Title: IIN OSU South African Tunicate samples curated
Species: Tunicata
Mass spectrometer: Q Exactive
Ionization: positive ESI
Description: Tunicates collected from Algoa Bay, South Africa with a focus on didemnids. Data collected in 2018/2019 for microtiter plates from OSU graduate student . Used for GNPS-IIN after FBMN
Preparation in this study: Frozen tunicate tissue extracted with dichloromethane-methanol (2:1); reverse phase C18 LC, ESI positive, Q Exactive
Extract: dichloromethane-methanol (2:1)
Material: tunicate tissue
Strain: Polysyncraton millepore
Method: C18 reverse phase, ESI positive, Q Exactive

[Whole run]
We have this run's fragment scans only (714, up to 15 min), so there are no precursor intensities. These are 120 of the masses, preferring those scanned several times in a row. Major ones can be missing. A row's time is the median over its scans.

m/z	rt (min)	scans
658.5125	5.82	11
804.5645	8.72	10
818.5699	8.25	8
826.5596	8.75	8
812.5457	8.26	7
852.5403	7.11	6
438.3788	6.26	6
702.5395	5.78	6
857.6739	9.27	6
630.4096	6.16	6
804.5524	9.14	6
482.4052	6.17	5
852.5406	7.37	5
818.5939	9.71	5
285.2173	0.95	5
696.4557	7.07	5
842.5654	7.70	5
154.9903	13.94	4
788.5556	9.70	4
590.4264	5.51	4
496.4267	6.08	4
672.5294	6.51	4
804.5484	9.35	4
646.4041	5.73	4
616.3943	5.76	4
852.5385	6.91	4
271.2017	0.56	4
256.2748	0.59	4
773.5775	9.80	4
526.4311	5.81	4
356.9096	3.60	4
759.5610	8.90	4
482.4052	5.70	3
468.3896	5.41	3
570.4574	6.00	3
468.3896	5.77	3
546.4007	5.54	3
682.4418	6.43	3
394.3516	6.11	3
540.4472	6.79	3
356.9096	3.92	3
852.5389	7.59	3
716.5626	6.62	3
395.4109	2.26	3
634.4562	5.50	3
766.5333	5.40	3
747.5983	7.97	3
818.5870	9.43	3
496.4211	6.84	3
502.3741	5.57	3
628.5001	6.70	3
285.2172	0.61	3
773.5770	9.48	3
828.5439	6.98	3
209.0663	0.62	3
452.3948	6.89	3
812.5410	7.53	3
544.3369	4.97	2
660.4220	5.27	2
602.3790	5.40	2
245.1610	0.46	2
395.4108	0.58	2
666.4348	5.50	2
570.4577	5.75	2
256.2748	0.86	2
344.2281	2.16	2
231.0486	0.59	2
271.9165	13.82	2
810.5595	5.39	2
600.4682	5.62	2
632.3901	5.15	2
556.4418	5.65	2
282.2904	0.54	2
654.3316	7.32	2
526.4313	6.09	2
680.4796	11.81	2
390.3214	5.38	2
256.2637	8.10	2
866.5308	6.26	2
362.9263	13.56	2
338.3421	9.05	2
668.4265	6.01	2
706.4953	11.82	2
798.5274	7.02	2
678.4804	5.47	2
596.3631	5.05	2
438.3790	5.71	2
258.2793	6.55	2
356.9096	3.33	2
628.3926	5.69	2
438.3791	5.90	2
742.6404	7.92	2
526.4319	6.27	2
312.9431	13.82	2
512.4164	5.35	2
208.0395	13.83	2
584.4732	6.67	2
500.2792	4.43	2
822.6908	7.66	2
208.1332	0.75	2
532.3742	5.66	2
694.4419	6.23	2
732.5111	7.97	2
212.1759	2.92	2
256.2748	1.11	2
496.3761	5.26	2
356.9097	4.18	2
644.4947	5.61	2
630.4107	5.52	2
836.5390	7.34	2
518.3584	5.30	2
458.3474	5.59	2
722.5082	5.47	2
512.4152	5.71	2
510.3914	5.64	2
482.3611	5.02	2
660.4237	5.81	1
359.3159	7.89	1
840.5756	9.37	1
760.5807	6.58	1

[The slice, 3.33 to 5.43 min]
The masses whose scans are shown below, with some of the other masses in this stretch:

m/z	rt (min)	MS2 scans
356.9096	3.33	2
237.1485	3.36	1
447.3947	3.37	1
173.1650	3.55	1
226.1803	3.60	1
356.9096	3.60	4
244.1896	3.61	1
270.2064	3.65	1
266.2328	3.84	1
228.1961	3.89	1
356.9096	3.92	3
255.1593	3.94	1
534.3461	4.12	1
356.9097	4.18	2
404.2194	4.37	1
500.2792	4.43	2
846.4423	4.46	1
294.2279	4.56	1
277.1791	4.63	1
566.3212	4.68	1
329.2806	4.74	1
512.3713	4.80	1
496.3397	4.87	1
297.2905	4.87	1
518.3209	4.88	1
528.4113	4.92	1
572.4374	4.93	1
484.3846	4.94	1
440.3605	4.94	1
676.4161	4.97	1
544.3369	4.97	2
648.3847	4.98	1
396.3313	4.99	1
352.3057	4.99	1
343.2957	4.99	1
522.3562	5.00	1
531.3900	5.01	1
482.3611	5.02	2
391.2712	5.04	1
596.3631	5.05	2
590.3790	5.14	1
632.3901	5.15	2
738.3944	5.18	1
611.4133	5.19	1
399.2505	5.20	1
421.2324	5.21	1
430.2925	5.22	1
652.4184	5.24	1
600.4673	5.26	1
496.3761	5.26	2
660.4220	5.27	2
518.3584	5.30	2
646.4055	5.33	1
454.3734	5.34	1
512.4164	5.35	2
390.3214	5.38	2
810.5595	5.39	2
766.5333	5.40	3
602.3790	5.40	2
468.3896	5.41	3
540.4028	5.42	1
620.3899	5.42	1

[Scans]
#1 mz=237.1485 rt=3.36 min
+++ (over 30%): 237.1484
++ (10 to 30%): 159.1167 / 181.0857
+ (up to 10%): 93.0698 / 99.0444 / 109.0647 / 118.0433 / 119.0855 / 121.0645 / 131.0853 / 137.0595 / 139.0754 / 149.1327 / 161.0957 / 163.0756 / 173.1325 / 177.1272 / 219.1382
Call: The ion is C14H21O3+. Estimated probability 1.00.
Fragment ions: m/z 93.0698 C7H9+ loss of C7H12O3 | m/z 99.0444 C5H7O2+ loss of C9H14O | m/z 109.0647 C7H9O+ loss of C7H12O2 | m/z 119.0855 C9H11+ loss of C5H10O3 | m/z 121.0645 C8H9O+ loss of C6H12O2 | m/z 131.0853 C10H11+ loss of C4H10O3 | m/z 137.0595 C8H9O2+ loss of C6H12O | m/z 139.0754 C8H11O2+ loss of C6H10O | m/z 149.1327 C11H17+ loss of C3H4O3 | m/z 159.1167 C12H15+ loss of C2H6O3 | m/z 161.0957 C11H13O+ loss of C3H8O2 | m/z 163.0756 C10H11O2+ loss of C4H10O | m/z 173.1325 C13H17+ loss of CH2O2 + H2O | m/z 177.1272 C12H17O+ loss of C2H4O2 | m/z 181.0857 C10H13O3+ loss of C4H8 | m/z 219.1382 C14H19O2+ loss of H2O | m/z 237.1484 C14H21O3+ (precursor)

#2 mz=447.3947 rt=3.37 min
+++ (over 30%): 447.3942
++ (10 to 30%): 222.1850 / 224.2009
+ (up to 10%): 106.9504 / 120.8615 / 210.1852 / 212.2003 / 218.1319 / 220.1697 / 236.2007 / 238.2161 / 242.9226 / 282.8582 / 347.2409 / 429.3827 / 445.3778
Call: The ion is C28H51N2O2+. Estimated probability 1.00.
Fragment ions: m/z 210.1852 C13H24NO+ | m/z 212.2003 C13H26NO+ | m/z 220.1697 C14H22NO+ | m/z 222.1850 C14H24NO+ | m/z 224.2009 C14H26NO+ | m/z 236.2007 C15H26NO+ | m/z 238.2161 C15H28NO+ | m/z 429.3827 C28H49N2O+ loss of H2O | m/z 447.3942 C28H51N2O2+ (precursor)

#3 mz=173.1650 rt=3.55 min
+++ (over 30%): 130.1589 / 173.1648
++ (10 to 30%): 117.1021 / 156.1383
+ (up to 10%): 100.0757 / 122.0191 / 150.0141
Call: Ion C9H21N2O+, likely [M+H]+ of C9H20N2O; structure open. Estimated probability 0.99.
Candidates for C9H20N2O [M+H]+, with the chance of each: 1,1-dibutylurea, CCCCN(CCCC)C(N)=O 0.46 | none of these 0.54
Fragment ions: m/z 100.0757 C5H10NO+ loss of C4H11N | m/z 117.1021 C5H13N2O+ loss of C4H8 | m/z 130.1589 C8H20N+ loss of HNCO | m/z 156.1383 C9H18NO+ loss of NH3 | m/z 173.1648 C9H21N2O+ (precursor)

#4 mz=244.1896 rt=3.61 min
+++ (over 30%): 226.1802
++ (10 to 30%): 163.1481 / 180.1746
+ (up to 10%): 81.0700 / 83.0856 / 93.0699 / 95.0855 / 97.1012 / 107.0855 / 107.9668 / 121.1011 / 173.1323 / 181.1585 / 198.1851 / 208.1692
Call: Ion C13H26NO3+, likely [M+H]+ of C13H25NO3; structure open. Estimated probability 0.99. Likely class: Fatty Acyls.
Candidates for C13H25NO3 [M+H]+, with the chance of each: 13-amino-13-oxotridecanoic acid, NC(=O)CCCCCCCCCCCC(=O)O (in silico) 0.21 | none of these 0.79
Fragment ions: m/z 81.0700 C6H9+ loss of C7H17NO3 | m/z 83.0856 C6H11+ loss of C7H15NO3 | m/z 95.0855 C7H11+ loss of C6H15NO3 | m/z 97.1012 C7H13+ loss of C6H13NO3 | m/z 107.0855 C8H11+ | m/z 121.1011 C9H13+ | m/z 163.1481 C12H19+ | m/z 180.1746 C12H22N+ loss of CH2O2 + H2O | m/z 181.1585 C12H21O+ loss of CH5NO2 | m/z 198.1851 C12H24NO+ loss of CH2O2 | m/z 208.1692 C13H22NO+ loss of 2 H2O | m/z 226.1802 C13H24NO2+ loss of H2O

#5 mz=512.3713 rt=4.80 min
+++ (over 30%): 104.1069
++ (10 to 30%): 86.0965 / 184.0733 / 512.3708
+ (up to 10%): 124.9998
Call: The ion is C25H55NO7P+. Estimated probability 0.99.
Fragment ions: m/z 86.0965 C5H12N+ | m/z 104.1069 C5H14NO+ | m/z 124.9998 C2H6O4P+ | m/z 512.3708 C25H55NO7P+ (precursor)

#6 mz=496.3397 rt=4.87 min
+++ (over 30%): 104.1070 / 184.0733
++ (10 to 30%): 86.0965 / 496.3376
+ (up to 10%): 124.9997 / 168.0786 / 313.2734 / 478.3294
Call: LPC 16:0, C24H50NO7P, [M+H]+; lysophosphatidylcholine by its class-specific fragments. The spectrum gives chain length, not branching or attachment site.
Fragment ions: m/z 86.0965 C5H12N+ | m/z 104.1070 C5H14NO+ | m/z 124.9997 C2H6O4P+ | m/z 478.3294 C24H49NO6P+ loss of H2O | m/z 496.3376 C24H51NO7P+ (precursor)

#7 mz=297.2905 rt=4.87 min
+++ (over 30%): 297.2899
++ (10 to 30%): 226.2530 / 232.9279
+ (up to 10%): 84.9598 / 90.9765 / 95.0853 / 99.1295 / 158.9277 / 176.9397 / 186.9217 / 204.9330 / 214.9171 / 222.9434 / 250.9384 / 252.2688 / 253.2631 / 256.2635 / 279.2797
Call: Losses from the precursor: H2O to 279.2797, CH3NO to 252.2688. Small ions: 95.0853 C7H11+.

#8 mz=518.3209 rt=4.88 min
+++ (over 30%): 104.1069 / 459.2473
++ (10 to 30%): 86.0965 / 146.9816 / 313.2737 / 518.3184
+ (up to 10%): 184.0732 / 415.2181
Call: Comes out with scan 6, and the two masses fit one molecule, C24H50NO7P, as [M+H]+ there and [M+Na]+ here. [M+Na]+ of LPC 16:0, C24H50NO7P; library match, given at the level the spectrum supports.
Fragment ions: m/z 86.0965 C5H12N+ | m/z 104.1069 C5H14NO+ | m/z 146.9816 C2H5NaO4P+ | m/z 313.2737 C19H37O3+ | m/z 459.2473 C21H41NaO7P+ loss of C3H9N | m/z 518.3184 C24H50NNaO7P+ (precursor)

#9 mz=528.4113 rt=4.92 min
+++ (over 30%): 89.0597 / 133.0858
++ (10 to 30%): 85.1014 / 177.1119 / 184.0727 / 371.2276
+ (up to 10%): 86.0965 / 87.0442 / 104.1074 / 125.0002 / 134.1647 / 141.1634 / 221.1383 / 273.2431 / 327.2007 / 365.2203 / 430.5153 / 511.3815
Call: Ion C26H58NO9+, likely [M+NH4]+ of C26H54O9; structure open. Estimated probability 0.96.
Candidates for C26H54O9 [M+NH4]+, with the chance of each: CCCCCCCCCCOCCOCCOCCOCCOCCOCCOCCOCCO 0.12 | CCCCCCC(CCC)OCCOCCOCCOCCOCCOCCOCCOCCO 0.07 | CCCCCCCCC(C)OCCOCCOCCOCCOCCOCCOCCOCCO (in silico) 0.04 | none of these 0.77
Fragment ions: m/z 85.1014 C6H13+ | m/z 87.0442 C4H7O2+ | m/z 89.0597 C4H9O2+ | m/z 133.0858 C6H13O3+ | m/z 177.1119 C8H17O4+ | m/z 327.2007 C14H31O8+ | m/z 371.2276 C16H35O9+ loss of C10H23N | m/z 511.3815 C26H55O9+ loss of NH3

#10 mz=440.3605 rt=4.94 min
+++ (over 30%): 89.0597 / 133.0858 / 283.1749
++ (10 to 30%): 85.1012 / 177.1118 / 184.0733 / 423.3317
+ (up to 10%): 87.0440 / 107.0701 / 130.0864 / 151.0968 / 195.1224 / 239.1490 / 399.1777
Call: Ion C22H50NO7+, likely [M+NH4]+ of C22H46O7; structure open. Estimated probability 0.97. Likely class: Organooxygen compounds.
Candidates for C22H46O7 [M+NH4]+, with the chance of each: CCCCCCCCCCOCCOCCOCCOCCOCCOCCO 0.45 | CC(C)CCCCCCCOCCOCCOCCOCCOCCOCCO 0.06 | none of these 0.49
Fragment ions: m/z 85.1012 C6H13+ | m/z 89.0597 C4H9O2+ | m/z 133.0858 C6H13O3+ | m/z 177.1118 C8H17O4+ | m/z 195.1224 C8H19O5+ | m/z 239.1490 C10H23O6+ | m/z 283.1749 C12H27O7+ loss of C10H23N | m/z 423.3317 C22H47O7+ loss of NH3

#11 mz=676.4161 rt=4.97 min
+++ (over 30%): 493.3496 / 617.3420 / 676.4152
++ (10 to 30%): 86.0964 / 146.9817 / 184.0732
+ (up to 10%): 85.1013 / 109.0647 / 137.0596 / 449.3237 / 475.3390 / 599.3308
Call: Losses from the precursor: C3H9N to 617.3420. Tentative formulas, best first: C32H64NNaO10P+ 0.78; C36H58N3O9+ 0.09. Top candidate: [M+Na]+ of C32H64NO10P. Assuming C32H64NNaO10P+: fragments: 617.3420 C29H55NaO10P+, 493.3496 C27H50NaO6+, 449.3237 C25H46NaO5+, 146.9817 C2H5NaO4P+, 137.0596 C8H9O2+, 86.0964 C5H12N+.

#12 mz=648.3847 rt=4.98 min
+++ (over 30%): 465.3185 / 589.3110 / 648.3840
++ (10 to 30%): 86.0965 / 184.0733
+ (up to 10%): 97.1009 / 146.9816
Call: Losses from the precursor: C3H9N to 589.3110. Small ions: 86.0965 C5H12N+. Tentative formulas, best first: C30H60NNaO10P+ 0.40.

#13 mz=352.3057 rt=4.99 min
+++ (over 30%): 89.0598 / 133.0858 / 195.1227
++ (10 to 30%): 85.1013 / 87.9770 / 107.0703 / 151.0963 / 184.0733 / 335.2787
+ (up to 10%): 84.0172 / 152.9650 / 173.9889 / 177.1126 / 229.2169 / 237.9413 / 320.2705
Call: Ion C18H42NO5+, likely [M+NH4]+ of C18H38O5; structure open. Estimated probability 0.97.
Candidates for C18H38O5 [M+NH4]+, with the chance of each: 2-[2-[2-(2-decoxyethoxy)ethoxy]ethoxy]ethanol, CCCCCCCCCCOCCOCCOCCOCCO 0.37 | 2-[2-[2-[2-(8-methylnonoxy)ethoxy]ethoxy]ethoxy]ethanol, CC(C)CCCCCCCOCCOCCOCCOCCO 0.05 | none of these 0.58
Fragment ions: m/z 85.1013 C6H13+ | m/z 107.0703 C4H11O3+ | m/z 151.0963 C6H15O4+ | m/z 195.1227 C8H19O5+ loss of C10H23N | m/z 335.2787 C18H39O5+ loss of NH3

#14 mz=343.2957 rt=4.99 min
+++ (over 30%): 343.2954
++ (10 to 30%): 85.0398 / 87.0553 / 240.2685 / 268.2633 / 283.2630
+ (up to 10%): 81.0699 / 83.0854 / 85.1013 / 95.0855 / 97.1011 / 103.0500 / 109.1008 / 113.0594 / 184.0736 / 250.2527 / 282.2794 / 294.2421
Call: The ion is C19H39N2O3+. Estimated probability 0.99.
Fragment ions: m/z 81.0699 C6H9+ | m/z 83.0854 C6H11+ | m/z 85.0398 C3H5N2O+ | m/z 85.1013 C6H13+ | m/z 87.0553 C3H7N2O+ | m/z 95.0855 C7H11+ | m/z 97.1011 C7H13+ | m/z 103.0500 C3H7N2O2+ | m/z 109.1008 C8H13+ | m/z 113.0594 C6H9O2+ | m/z 240.2685 C16H34N+ loss of C3H5NO3 | m/z 250.2527 C17H32N+ loss of C2H7NO3 | m/z 268.2633 C17H34NO+ loss of C2H5NO2 | m/z 282.2794 C18H36NO+ loss of CH3NO2 | m/z 283.2630 C18H35O2+ loss of CH4N2O | m/z 294.2421 C18H32NO2+ | m/z 343.2954 C19H39N2O3+ (precursor)

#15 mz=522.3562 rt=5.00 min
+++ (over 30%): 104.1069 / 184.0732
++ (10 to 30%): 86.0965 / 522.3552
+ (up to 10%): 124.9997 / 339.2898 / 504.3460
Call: Fragments are those of a lysophosphatidylcholine. Mass fits LPC 18:1, C26H52NO7P, as [M+H]+.
Fragment ions: m/z 86.0965 C5H12N+ | m/z 104.1069 C5H14NO+ | m/z 124.9997 C2H6O4P+ | m/z 504.3460 C26H51NO6P+ loss of H2O | m/z 522.3552 C26H53NO7P+ (precursor)

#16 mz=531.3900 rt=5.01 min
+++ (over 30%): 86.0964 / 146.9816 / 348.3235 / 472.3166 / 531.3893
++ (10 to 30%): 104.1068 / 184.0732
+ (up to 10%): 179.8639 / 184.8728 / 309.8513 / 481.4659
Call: Ion C26H57N2NaO5P+, likely [M+Na]+ of C26H57N2O5P; structure open. Estimated probability 0.81.
Fragment ions: m/z 86.0964 C5H12N+ | m/z 104.1068 C5H14NO+ | m/z 146.9816 C2H5NaO4P+ | m/z 348.3235 C21H43NNaO+ loss of C5H14NO4P | m/z 472.3166 C23H48NNaO5P+ loss of C3H9N | m/z 531.3893 C26H57N2NaO5P+ (precursor)

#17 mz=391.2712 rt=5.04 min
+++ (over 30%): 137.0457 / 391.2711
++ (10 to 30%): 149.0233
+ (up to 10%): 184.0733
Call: Small ions: 137.0457 C5H5N4O+. Tentative formulas, best first: C21H35N4O3+ 0.18.

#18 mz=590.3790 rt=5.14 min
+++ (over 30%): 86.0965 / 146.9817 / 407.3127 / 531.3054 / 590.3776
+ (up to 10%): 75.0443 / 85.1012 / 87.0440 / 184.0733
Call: A weak lead: LPC 20:0;O or its isomer PC O-20:0;O, C28H58NO8P, [M+Na]+. Estimated probability 0.79.
Fragment ions: m/z 86.0965 C5H12N+ | m/z 146.9817 C2H5NaO4P+ | m/z 407.3127 C23H44NaO4+ loss of C5H14NO4P | m/z 531.3054 C25H49NaO8P+ loss of C3H9N | m/z 590.3776 C28H58NNaO8P+ (precursor)

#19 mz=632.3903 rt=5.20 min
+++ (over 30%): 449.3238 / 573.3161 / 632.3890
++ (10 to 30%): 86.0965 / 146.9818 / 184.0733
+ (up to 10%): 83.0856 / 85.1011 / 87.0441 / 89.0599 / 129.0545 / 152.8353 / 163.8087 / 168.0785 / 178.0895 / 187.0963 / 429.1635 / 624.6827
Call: Losses from the precursor: C3H9N to 573.3161. Small ions: 86.0965 C5H12N+. Tentative formulas, best first: C30H60NNaO9P+ 0.42.

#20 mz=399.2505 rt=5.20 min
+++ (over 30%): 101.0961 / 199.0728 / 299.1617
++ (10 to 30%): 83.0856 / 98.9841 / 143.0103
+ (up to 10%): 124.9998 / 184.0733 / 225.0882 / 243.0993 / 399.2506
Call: Putatively Tri(butoxyethyl)phosphate (C18H39O7P, [M+H]+): CCCCOCCOP(=O)(OCCOCCCC)OCCOCCCC.
Fragment ions: m/z 83.0856 C6H11+ | m/z 98.9841 H4O4P+ | m/z 101.0961 C6H13O+ (piece *CCOCCCC) | m/z 124.9998 C2H6O4P+ | m/z 143.0103 C2H8O5P+ | m/z 199.0728 C6H16O5P+ | m/z 225.0882 C8H18O5P+ loss of C10H22O2 | m/z 243.0993 C8H20O6P+ loss of C10H20O | m/z 299.1617 C12H28O6P+ (piece *OP(=O)(OCCOCCCC)OCCOCCCC) | m/z 399.2506 C18H40O7P+ (precursor)

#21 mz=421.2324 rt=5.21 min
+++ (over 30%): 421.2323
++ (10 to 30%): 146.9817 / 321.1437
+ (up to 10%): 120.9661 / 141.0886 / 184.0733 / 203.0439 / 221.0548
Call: Comes out with scan 20, and together they fit one molecule, C18H39O7P, as [M+H]+ there and [M+Na]+ here. That would make the ion C18H39NaO7P+.
Candidates for C18H39O7P [M+Na]+, with the chance of each: Tri(butoxyethyl)phosphate, CCCCOCCOP(=O)(OCCOCCCC)OCCOCCCC 0.17 | none of these 0.83
Fragment ions: m/z 141.0886 C6H14NaO2+ | m/z 146.9817 C2H5NaO4P+ | m/z 203.0439 C6H13NaO4P+ | m/z 221.0548 C6H15NaO5P+ | m/z 321.1437 C12H27NaO6P+ loss of C6H12O | m/z 421.2323 C18H39NaO7P+ (precursor)

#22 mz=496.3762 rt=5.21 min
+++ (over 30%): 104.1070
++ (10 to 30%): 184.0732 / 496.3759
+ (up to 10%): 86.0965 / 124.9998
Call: Likely the lipid LPC O-17:0 (C25H54NO6P, [M+H]+). Estimated probability 0.80.
Fragment ions: m/z 86.0965 C5H12N+ | m/z 104.1070 C5H14NO+ | m/z 124.9998 C2H6O4P+ | m/z 496.3759 C25H55NO6P+ (precursor)

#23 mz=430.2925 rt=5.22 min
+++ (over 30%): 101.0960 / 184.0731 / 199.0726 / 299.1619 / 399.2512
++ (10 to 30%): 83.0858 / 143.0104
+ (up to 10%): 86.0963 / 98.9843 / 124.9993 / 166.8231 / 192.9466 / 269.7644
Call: Ion formula probably C19H45NO7P+. Estimated probability 0.61.
Fragment ions: m/z 83.0858 C6H11+ | m/z 98.9843 H4O4P+ | m/z 101.0960 C6H13O+ | m/z 124.9993 C2H6O4P+ | m/z 143.0104 C2H8O5P+ | m/z 199.0726 C6H16O5P+ | m/z 299.1619 C12H28O6P+ loss of C7H17NO | m/z 399.2512 C18H40O7P+ loss of CH5N

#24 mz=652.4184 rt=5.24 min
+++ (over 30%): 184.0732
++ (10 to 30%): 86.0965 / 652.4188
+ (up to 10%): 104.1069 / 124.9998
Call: The ion is C32H63NO10P+. Estimated probability 0.99.
Fragment ions: m/z 86.0965 C5H12N+ | m/z 124.9998 C2H6O4P+ | m/z 652.4188 C32H63NO10P+ (precursor)

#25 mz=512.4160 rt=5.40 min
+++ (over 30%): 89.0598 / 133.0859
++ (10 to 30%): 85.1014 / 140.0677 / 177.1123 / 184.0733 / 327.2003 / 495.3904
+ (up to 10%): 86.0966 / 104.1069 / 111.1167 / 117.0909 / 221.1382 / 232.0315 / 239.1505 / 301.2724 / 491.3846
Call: The ion is C26H58NO8+. Estimated probability 0.99.
Fragment ions: m/z 85.1014 C6H13+ | m/z 89.0598 C4H9O2+ | m/z 111.1167 C8H15+ | m/z 117.0909 C6H13O2+ | m/z 133.0859 C6H13O3+ | m/z 177.1123 C8H17O4+ | m/z 221.1382 C10H21O5+ | m/z 327.2003 C14H31O8+ loss of C12H27N | m/z 495.3904 C26H55O8+ loss of NH3

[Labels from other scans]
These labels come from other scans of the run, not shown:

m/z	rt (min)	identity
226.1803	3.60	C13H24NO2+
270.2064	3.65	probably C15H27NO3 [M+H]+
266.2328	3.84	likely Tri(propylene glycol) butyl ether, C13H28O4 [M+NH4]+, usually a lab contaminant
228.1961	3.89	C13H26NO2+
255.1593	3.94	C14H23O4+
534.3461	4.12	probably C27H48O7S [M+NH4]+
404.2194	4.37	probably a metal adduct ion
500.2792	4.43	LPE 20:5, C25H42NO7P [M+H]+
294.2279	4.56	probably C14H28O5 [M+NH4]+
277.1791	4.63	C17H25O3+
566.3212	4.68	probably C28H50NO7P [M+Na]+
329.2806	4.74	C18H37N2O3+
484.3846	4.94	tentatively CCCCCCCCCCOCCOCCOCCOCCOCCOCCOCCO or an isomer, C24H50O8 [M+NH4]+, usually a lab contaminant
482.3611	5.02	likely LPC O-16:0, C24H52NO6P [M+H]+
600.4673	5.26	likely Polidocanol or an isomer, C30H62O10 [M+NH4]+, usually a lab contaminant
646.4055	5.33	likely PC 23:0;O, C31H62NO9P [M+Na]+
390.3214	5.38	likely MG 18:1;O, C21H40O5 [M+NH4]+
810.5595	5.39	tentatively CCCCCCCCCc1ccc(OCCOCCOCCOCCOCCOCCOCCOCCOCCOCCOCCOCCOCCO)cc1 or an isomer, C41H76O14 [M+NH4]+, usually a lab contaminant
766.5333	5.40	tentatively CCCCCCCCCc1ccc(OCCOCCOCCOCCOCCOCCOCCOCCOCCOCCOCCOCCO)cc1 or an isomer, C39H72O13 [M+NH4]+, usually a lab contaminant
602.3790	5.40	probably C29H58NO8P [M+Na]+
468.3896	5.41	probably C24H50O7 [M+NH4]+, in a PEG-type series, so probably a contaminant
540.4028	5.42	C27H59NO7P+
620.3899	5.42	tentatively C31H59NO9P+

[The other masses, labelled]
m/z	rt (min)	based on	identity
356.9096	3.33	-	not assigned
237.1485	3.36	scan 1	C14H21O3+
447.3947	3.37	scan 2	C28H51N2O2+
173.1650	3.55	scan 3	probably C9H20N2O [M+H]+
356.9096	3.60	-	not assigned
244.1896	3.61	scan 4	probably C13H25NO3 [M+H]+
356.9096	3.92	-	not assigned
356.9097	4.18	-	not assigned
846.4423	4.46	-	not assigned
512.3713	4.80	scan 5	C25H55NO7P+
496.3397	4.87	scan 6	LPC 16:0, C24H50NO7P [M+H]+
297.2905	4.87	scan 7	not assigned
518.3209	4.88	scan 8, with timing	probably [M+Na]+ of the molecule that gives 496.3397 (LPC 16:0)
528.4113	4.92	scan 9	probably C26H54O9 [M+NH4]+
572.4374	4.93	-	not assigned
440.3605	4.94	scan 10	probably C22H46O7 [M+NH4]+
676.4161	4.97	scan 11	not assigned
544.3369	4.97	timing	probably [M+Na]+ of the molecule that gives 522.3562 (LPC 18:1)
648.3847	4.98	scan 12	not assigned
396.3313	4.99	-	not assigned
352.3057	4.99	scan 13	probably C18H38O5 [M+NH4]+
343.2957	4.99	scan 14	C19H39N2O3+
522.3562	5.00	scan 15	LPC 18:1, C26H52NO7P [M+H]+
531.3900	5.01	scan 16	probably C26H57N2O5P [M+Na]+
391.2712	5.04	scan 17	not assigned
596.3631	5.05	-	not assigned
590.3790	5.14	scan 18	tentatively LPC 20:0;O or its isomer PC O-20:0;O, C28H58NO8P [M+Na]+
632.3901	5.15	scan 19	not assigned
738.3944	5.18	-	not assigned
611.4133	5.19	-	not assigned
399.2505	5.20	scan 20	putatively Tri(butoxyethyl)phosphate, C18H39O7P [M+H]+, usually a lab contaminant
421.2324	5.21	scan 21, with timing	probably [M+Na]+ of the molecule that gives 399.2505 (putatively Tri(butoxyethyl)phosphate), usually a lab contaminant
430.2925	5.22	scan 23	tentatively C19H45NO7P+
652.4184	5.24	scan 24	C32H63NO10P+
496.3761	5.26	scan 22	likely LPC O-17:0, C25H54NO6P [M+H]+
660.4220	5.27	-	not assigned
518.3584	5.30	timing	probably [M+Na]+ of the molecule that gives 496.3761 (likely LPC O-17:0)
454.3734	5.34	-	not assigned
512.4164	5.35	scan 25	C26H58NO8+, in a PEG-type series, so probably a contaminant

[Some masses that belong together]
- At 4.87 min, 2 masses probably come from one molecule, LPC 16:0 (C24H50NO7P): 496.3397 [M+H]+ and 518.3209 [M+Na]+.
- At 5.00 min, 2 masses probably come from one molecule, LPC 18:1 (C26H52NO7P): 522.3562 [M+H]+ and 544.3369 [M+Na]+.
- At 5.20 min, 2 masses probably come from one molecule, putatively Tri(butoxyethyl)phosphate (C18H39O7P), usually a lab contaminant: 399.2505 [M+H]+ and 421.2324 [M+Na]+.
- At 5.26 min, 2 masses probably come from one molecule, likely LPC O-17:0 (C25H54NO6P): 496.3761 [M+H]+ and 518.3584 [M+Na]+.